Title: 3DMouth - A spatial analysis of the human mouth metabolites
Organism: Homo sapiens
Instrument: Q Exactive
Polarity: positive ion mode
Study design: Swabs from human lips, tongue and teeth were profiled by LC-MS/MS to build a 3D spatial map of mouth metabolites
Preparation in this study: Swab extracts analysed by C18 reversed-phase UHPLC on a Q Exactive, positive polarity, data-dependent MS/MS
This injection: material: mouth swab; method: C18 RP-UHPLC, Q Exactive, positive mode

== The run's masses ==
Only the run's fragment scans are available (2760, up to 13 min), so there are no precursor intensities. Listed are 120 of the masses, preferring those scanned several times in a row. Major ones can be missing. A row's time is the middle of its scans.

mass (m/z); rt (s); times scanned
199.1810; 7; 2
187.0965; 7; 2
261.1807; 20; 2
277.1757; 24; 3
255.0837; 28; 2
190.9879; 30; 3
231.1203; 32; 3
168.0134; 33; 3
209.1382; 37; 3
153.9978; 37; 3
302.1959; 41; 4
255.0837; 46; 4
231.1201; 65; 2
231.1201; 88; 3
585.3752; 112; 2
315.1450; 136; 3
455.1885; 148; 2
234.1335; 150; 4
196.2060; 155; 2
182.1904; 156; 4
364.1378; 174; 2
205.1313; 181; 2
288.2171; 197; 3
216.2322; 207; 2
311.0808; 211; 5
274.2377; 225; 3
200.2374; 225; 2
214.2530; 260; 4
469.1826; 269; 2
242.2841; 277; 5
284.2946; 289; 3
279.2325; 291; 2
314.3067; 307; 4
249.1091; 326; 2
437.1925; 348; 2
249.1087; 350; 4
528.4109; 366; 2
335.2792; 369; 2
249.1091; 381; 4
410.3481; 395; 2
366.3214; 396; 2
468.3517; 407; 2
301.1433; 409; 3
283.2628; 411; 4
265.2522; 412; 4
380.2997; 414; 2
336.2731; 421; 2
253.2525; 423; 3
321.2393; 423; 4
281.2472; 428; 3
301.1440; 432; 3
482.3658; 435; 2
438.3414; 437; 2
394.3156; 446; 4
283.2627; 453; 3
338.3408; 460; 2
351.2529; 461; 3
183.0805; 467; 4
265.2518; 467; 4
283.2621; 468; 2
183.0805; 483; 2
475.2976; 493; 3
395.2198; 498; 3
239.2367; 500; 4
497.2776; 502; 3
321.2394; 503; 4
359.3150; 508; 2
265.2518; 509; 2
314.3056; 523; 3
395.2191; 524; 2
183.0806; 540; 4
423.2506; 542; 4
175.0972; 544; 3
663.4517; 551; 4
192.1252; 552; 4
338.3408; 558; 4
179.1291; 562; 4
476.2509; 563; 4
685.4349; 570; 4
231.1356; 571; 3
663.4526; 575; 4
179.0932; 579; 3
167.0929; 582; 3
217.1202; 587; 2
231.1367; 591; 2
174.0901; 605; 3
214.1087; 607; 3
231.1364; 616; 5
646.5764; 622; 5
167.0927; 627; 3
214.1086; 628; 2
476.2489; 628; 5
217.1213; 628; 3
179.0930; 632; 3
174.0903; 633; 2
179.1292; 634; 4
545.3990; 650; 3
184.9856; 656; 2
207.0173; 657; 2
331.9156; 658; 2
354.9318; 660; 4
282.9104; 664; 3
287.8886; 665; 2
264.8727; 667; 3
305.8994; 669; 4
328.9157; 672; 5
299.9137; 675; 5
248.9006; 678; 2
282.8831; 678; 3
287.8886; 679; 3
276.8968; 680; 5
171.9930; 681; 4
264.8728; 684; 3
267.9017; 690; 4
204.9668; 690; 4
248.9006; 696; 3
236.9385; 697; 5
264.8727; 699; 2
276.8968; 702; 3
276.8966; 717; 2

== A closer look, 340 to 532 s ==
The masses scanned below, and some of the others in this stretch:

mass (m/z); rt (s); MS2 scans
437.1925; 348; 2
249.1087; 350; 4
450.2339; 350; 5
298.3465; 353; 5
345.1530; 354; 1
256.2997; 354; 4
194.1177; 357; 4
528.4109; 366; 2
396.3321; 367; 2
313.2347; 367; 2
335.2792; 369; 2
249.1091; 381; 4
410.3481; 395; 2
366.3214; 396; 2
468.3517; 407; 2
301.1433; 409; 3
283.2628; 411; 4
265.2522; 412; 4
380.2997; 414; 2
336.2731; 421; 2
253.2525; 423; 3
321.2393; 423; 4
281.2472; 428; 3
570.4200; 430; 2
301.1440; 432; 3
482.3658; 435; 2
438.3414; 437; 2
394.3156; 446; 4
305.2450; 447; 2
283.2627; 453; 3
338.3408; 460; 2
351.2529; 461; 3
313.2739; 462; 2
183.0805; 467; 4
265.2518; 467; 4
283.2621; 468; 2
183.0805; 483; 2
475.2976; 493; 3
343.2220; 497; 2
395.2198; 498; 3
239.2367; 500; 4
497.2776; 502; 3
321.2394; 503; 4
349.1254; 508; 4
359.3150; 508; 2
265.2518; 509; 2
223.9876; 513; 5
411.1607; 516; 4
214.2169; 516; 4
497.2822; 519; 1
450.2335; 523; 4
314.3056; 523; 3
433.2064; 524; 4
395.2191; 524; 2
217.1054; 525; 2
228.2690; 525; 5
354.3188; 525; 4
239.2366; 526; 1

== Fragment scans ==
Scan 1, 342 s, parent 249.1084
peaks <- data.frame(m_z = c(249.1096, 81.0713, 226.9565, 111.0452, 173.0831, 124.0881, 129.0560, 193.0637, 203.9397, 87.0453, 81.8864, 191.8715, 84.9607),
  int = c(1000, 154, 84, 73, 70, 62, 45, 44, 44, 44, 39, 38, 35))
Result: Ion formula probably C12H18NaO4+. This scan alone may not settle the call. (p = 0.76).
Annotated peaks:
  81.0713: C6H9+
  87.0453: C4H7O2+
  111.0452: C6H7O2+
  129.0560: C6H9O3+
  173.0831: C8H13O4+ (C4H5Na lost)
  249.1096: C12H18NaO4+ (precursor)

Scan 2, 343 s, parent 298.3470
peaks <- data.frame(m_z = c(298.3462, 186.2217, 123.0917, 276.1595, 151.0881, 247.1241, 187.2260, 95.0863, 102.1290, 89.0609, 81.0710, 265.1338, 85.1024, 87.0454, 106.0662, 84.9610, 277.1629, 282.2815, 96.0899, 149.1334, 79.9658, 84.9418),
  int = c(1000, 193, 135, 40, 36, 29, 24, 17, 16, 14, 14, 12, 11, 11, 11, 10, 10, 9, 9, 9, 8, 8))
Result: Composition C20H44N+; not identified further. This scan alone may not settle the call.

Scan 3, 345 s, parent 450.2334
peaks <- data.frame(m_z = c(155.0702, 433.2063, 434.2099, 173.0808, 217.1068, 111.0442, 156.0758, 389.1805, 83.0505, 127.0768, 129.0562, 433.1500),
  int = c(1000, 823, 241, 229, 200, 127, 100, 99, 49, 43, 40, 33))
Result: [M+NH4]+ of C20H32O10, probably 1,4,7,14,17,20-hexaoxacyclohexacosane-8,13,21,26-tetrone, O=C1CCCCC(=O)OCCOCCOC(=O)CCCCC(=O)OCCOCCO1. (p = 0.74).
Annotated peaks:
  83.0505: C5H7O+
  111.0442: C6H7O2+
  127.0768: C7H11O2+
  155.0702: C8H11O3+
  173.0808: C8H13O4+
  217.1068: C10H17O5+
  389.1805: C18H29O9+ (C2H7NO lost)
  433.2063: C20H33O10+ (NH3 lost)
Ranked candidates for C20H32O10 [M+NH4]+:
  1,4,7,14,17,20-hexaoxacyclohexacosane-8,13,21,26-tetrone, O=C1CCCCC(=O)OCCOCCOC(=O)CCCCC(=O)OCCOCCO1 (0.74)
  not listed (0.26)

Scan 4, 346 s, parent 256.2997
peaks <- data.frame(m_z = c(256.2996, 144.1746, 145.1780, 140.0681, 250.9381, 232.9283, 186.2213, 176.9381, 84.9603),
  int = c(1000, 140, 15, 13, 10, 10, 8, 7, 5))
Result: Composition C17H38N+; not identified further. (p = 1.00).
Annotated peaks:
  144.1746: C9H22N+
  186.2213: C12H28N+ (C5H10 lost)
  256.2996: C17H38N+ (precursor)

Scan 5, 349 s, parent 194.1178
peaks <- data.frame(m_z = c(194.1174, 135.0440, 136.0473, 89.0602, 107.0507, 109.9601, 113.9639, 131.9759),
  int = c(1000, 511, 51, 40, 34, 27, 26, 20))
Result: Composition C11H16NO2+; not identified further. (p = 0.99).
Annotated peaks:
  107.0507: C7H7O+ (C4H9NO lost)
  135.0440: C8H7O2+ (C3H9N lost)
  194.1174: C11H16NO2+ (precursor)

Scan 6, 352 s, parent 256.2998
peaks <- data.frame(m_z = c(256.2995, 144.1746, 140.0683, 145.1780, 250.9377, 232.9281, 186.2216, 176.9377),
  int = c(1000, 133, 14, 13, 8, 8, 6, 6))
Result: Composition C17H38N+; not identified further. (p = 1.00).
Annotated peaks:
  144.1746: C9H22N+
  186.2216: C12H28N+ (C5H10 lost)
  256.2995: C17H38N+ (precursor)

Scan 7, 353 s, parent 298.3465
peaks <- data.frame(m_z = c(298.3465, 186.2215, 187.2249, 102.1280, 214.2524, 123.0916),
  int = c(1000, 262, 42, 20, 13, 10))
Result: Composition C20H44N+; not identified further. (p = 0.97).
Annotated peaks:
  102.1280: C6H16N+
  186.2215: C12H28N+
  214.2524: C14H32N+ (C6H12 lost)
  298.3465: C20H44N+ (precursor)

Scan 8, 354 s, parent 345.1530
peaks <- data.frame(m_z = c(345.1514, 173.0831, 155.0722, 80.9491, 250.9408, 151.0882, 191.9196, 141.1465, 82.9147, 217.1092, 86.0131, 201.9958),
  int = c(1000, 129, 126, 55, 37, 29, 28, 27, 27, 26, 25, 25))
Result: Composition C14H26NaO8+; not identified further. Another ion of the same compound would help confirm this. (p = 0.92).
Annotated peaks:
  155.0722: C8H11O3+
  173.0831: C8H13O4+
  217.1092: C10H17O5+
  345.1514: C14H26NaO8+ (precursor)

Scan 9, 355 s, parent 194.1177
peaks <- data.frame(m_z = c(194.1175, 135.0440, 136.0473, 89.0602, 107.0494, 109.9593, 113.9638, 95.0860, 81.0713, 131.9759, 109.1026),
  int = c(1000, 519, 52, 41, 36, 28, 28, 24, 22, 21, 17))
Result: Composition C11H16NO2+; not identified further. (p = 0.99).
Annotated peaks:
  81.0713: C6H9+
  95.0860: C7H11+ (C4H5NO2 lost)
  107.0494: C7H7O+ (C4H9NO lost)
  135.0440: C8H7O2+ (C3H9N lost)
  194.1175: C11H16NO2+ (precursor)

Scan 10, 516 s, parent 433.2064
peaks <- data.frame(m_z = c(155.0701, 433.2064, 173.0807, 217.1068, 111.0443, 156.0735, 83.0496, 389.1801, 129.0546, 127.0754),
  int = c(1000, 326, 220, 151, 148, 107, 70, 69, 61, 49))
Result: Tentatively 1,4,7,14,17,20-hexaoxacyclohexacosane-8,13,21,26-tetrone, O=C1CCCCC(=O)OCCOCCOC(=O)CCCCC(=O)OCCOCCO1 (C20H32O10, [M+H]+). (p = 0.67).
Annotated peaks:
  83.0496: C5H7O+
  111.0443: C6H7O2+
  127.0754: C7H11O2+
  129.0546: C6H9O3+
  155.0701: C8H11O3+
  173.0807: C8H13O4+
  217.1068: C10H17O5+
  389.1801: C18H29O9+ (C2H4O lost)
  433.2064: C20H33O10+ (precursor)
Ranked candidates for C20H32O10 [M+H]+:
  1,4,7,14,17,20-hexaoxacyclohexacosane-8,13,21,26-tetrone, O=C1CCCCC(=O)OCCOCCOC(=O)CCCCC(=O)OCCOCCO1 (0.67)
  not listed (0.33)

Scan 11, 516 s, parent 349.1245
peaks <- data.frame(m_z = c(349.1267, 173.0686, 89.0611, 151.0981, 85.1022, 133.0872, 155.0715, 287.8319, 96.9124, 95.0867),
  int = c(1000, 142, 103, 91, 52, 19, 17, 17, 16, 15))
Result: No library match. Ranked ion formulas (unconfirmed): C13H21N2O9+, score 0.37. Low-mass fragments fit 95.0867 C7H11+, 89.0611 C4H9O2+, 85.1022 C6H13+. Commonly read as 89.0611 (polyethylene glycol unit), though other structures fit.

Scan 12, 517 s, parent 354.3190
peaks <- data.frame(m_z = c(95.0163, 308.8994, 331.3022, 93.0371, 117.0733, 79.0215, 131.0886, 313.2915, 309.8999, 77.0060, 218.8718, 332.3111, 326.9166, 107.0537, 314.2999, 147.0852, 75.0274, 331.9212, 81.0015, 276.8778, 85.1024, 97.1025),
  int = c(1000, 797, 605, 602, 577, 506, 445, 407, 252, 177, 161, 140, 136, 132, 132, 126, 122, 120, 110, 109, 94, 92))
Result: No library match. Formula: undetermined. Low-mass fragments fit 97.1025 C7H13+, 85.1024 C6H13+.

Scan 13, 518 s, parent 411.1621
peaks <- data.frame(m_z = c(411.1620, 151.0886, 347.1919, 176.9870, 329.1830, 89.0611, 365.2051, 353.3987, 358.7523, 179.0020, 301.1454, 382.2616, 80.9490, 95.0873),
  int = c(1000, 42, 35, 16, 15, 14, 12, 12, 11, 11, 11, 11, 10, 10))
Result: Ion formula probably C18H28NaO9+. Another ion of the same compound would help confirm this.

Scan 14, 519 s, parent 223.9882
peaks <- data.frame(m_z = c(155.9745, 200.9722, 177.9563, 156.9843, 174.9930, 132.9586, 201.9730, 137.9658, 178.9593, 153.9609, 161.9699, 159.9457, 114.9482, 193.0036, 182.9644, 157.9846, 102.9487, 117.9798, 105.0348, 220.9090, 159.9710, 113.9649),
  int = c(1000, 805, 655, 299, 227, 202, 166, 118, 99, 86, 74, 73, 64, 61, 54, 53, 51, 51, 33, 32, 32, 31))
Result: Likely inorganic or metal-containing ion. (p = 0.80)

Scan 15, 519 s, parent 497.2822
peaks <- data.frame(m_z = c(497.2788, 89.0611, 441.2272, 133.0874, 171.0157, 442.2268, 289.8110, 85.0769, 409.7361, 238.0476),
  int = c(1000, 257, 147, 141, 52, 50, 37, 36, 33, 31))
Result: Ion formula probably C28H43NaO4P+. Another ion of the same compound would help confirm this.

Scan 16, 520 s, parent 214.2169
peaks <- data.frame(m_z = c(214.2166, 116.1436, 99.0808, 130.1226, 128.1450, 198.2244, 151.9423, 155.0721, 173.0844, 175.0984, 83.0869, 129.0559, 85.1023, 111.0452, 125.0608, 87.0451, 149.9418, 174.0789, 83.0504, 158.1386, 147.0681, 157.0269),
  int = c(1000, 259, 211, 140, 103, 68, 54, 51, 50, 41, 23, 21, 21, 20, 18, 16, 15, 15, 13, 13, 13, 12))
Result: C13H28NO+; most likely C13H27NO as [M+H]+. No structure assigned. This scan alone may not settle the call. (p = 0.79).
Annotated peaks:
  83.0504: C5H7O+
  83.0869: C6H11+
  85.1023: C6H13+
  99.0808: C6H11O+
  116.1436: C7H18N+ (C6H10O lost)
  128.1450: C8H18N+ (C5H10O lost)
  130.1226: C7H16NO+ (C6H12 lost)
  214.2166: C13H28NO+ (precursor)

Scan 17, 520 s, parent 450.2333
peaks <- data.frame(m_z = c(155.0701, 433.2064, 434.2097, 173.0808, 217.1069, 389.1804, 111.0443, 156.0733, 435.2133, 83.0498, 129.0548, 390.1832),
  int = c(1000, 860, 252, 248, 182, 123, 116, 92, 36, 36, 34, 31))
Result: [M+NH4]+ of C20H32O10, probably 1,4,7,14,17,20-hexaoxacyclohexacosane-8,13,21,26-tetrone, O=C1CCCCC(=O)OCCOCCOC(=O)CCCCC(=O)OCCOCCO1. (p = 0.74). Likely class: Carboxylic acids and derivatives.
Annotated peaks:
  111.0443: C6H7O2+
  155.0701: C8H11O3+
  173.0808: C8H13O4+
  217.1069: C10H17O5+
  389.1804: C18H29O9+ (C2H7NO lost)
  433.2064: C20H33O10+ (NH3 lost)
Ranked candidates for C20H32O10 [M+NH4]+:
  1,4,7,14,17,20-hexaoxacyclohexacosane-8,13,21,26-tetrone, O=C1CCCCC(=O)OCCOCCOC(=O)CCCCC(=O)OCCOCCO1 (0.74)
  not listed (0.26)

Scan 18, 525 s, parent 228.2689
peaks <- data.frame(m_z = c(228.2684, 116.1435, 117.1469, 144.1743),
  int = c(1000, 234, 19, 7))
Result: Composition C15H34N+; not identified further. (p = 1.00). Likely class: Organonitrogen compounds.
Annotated peaks:
  116.1435: C7H18N+
  228.2684: C15H34N+ (precursor)

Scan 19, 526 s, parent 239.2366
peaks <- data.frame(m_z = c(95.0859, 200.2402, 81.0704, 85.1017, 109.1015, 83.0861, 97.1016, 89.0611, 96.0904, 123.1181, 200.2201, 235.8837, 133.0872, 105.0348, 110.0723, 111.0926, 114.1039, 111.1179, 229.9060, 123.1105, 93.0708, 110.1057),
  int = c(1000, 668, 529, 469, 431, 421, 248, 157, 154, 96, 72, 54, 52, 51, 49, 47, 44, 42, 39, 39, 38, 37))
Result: Composition C16H31O+; not identified further. (p = 1.00).
Annotated peaks:
  81.0704: C6H9+
  83.0861: C6H11+
  85.1017: C6H13+
  95.0859: C7H11+
  97.1016: C7H13+
  109.1015: C8H13+
  111.1179: C8H15+
  123.1181: C9H15+

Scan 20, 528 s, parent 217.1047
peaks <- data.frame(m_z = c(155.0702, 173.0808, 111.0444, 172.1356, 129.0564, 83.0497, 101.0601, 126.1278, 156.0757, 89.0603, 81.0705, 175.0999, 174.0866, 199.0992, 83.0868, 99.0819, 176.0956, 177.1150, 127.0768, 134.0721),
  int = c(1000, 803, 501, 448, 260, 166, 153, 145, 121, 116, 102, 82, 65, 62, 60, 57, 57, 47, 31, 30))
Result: Composition C10H17O5+; not identified further. (p = 0.99).
Annotated peaks:
  81.0705: C6H9+
  83.0497: C5H7O+
  83.0868: C6H11+
  89.0603: C4H9O2+
  99.0819: C6H11O+
  101.0601: C5H9O2+
  111.0444: C6H7O2+
  129.0564: C6H9O3+ (C4H8O2 lost)
  155.0702: C8H11O3+ (C2H6O2 lost)
  173.0808: C8H13O4+ (C2H4O lost)
  199.0992: C10H15O4+ (H2O lost)

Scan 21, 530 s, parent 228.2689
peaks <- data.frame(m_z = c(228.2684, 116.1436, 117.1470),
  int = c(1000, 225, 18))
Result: Composition C15H34N+; not identified further. (p = 1.00).
Annotated peaks:
  116.1436: C7H18N+
  228.2684: C15H34N+ (precursor)

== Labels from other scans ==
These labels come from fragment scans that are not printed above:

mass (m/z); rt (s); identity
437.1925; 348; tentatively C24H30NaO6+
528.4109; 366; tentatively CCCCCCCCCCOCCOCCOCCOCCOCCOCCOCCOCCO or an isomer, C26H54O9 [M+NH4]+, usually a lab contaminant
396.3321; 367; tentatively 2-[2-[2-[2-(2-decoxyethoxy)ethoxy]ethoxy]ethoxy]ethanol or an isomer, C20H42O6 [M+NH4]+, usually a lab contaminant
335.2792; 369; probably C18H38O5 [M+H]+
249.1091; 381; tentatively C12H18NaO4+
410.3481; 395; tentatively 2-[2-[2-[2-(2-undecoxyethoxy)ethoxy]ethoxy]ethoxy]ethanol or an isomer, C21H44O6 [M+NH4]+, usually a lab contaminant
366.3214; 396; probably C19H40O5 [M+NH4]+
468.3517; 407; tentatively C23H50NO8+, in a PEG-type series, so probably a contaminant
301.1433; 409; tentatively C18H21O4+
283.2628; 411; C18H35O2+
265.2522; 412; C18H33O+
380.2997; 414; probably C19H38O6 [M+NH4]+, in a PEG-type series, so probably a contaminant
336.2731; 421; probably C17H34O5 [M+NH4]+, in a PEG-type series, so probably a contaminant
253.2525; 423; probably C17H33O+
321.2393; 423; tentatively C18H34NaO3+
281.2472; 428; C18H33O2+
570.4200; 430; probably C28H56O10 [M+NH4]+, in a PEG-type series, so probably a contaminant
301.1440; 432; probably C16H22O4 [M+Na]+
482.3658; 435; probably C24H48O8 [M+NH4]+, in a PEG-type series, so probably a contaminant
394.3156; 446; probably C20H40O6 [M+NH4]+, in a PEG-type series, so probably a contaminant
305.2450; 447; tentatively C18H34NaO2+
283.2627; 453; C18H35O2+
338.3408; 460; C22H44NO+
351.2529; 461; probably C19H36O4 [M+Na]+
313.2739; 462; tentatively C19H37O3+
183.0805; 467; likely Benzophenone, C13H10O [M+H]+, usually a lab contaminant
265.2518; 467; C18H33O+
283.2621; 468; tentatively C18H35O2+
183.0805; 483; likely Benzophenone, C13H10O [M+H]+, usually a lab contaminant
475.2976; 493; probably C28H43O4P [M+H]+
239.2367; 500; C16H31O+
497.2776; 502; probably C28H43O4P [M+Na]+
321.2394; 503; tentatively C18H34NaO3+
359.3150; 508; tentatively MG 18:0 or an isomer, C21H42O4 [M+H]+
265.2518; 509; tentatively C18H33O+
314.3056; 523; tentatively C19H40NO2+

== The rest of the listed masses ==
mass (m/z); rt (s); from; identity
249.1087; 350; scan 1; tentatively C12H18NaO4+
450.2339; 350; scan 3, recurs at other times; likely 1,4,7,14,17,20-hexaoxacyclohexacosane-8,13,21,26-tetrone, C20H32O10 [M+NH4]+, usually a lab contaminant (perhaps background, or a peak's tail)
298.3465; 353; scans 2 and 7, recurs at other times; probably C20H44N+ (perhaps background, or a peak's tail)
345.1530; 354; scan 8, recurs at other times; probably C14H26NaO8+ (perhaps background, or a peak's tail)
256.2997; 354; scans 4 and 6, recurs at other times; C17H38N+ (perhaps background, or a peak's tail)
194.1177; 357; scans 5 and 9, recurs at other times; C11H16NO2+ (perhaps background, or a peak's tail)
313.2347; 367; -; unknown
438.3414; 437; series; probably an ethoxylated polymer, one of a series 44.026 Da apart in neutral mass
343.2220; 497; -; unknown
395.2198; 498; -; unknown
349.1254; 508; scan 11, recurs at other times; unknown (perhaps background, or a peak's tail)
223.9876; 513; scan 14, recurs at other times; probably an inorganic or metal-containing ion (perhaps background, or a peak's tail)
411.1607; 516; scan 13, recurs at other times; tentatively C18H28NaO9+ (perhaps background, or a peak's tail)
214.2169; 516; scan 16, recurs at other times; probably C13H27NO [M+H]+ (perhaps background, or a peak's tail)
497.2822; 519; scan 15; tentatively C28H43NaO4P+
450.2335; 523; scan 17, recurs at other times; likely 1,4,7,14,17,20-hexaoxacyclohexacosane-8,13,21,26-tetrone, C20H32O10 [M+NH4]+, usually a lab contaminant (perhaps background, or a peak's tail)
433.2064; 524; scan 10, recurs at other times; tentatively 1,4,7,14,17,20-hexaoxacyclohexacosane-8,13,21,26-tetrone, C20H32O10 [M+H]+, usually a lab contaminant (perhaps background, or a peak's tail)
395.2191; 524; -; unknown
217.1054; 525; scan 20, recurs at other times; C10H17O5+ (perhaps background, or a peak's tail)
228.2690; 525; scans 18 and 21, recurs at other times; C15H34N+ (perhaps background, or a peak's tail)
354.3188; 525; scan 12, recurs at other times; unknown (perhaps background, or a peak's tail)
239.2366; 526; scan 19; C16H31O+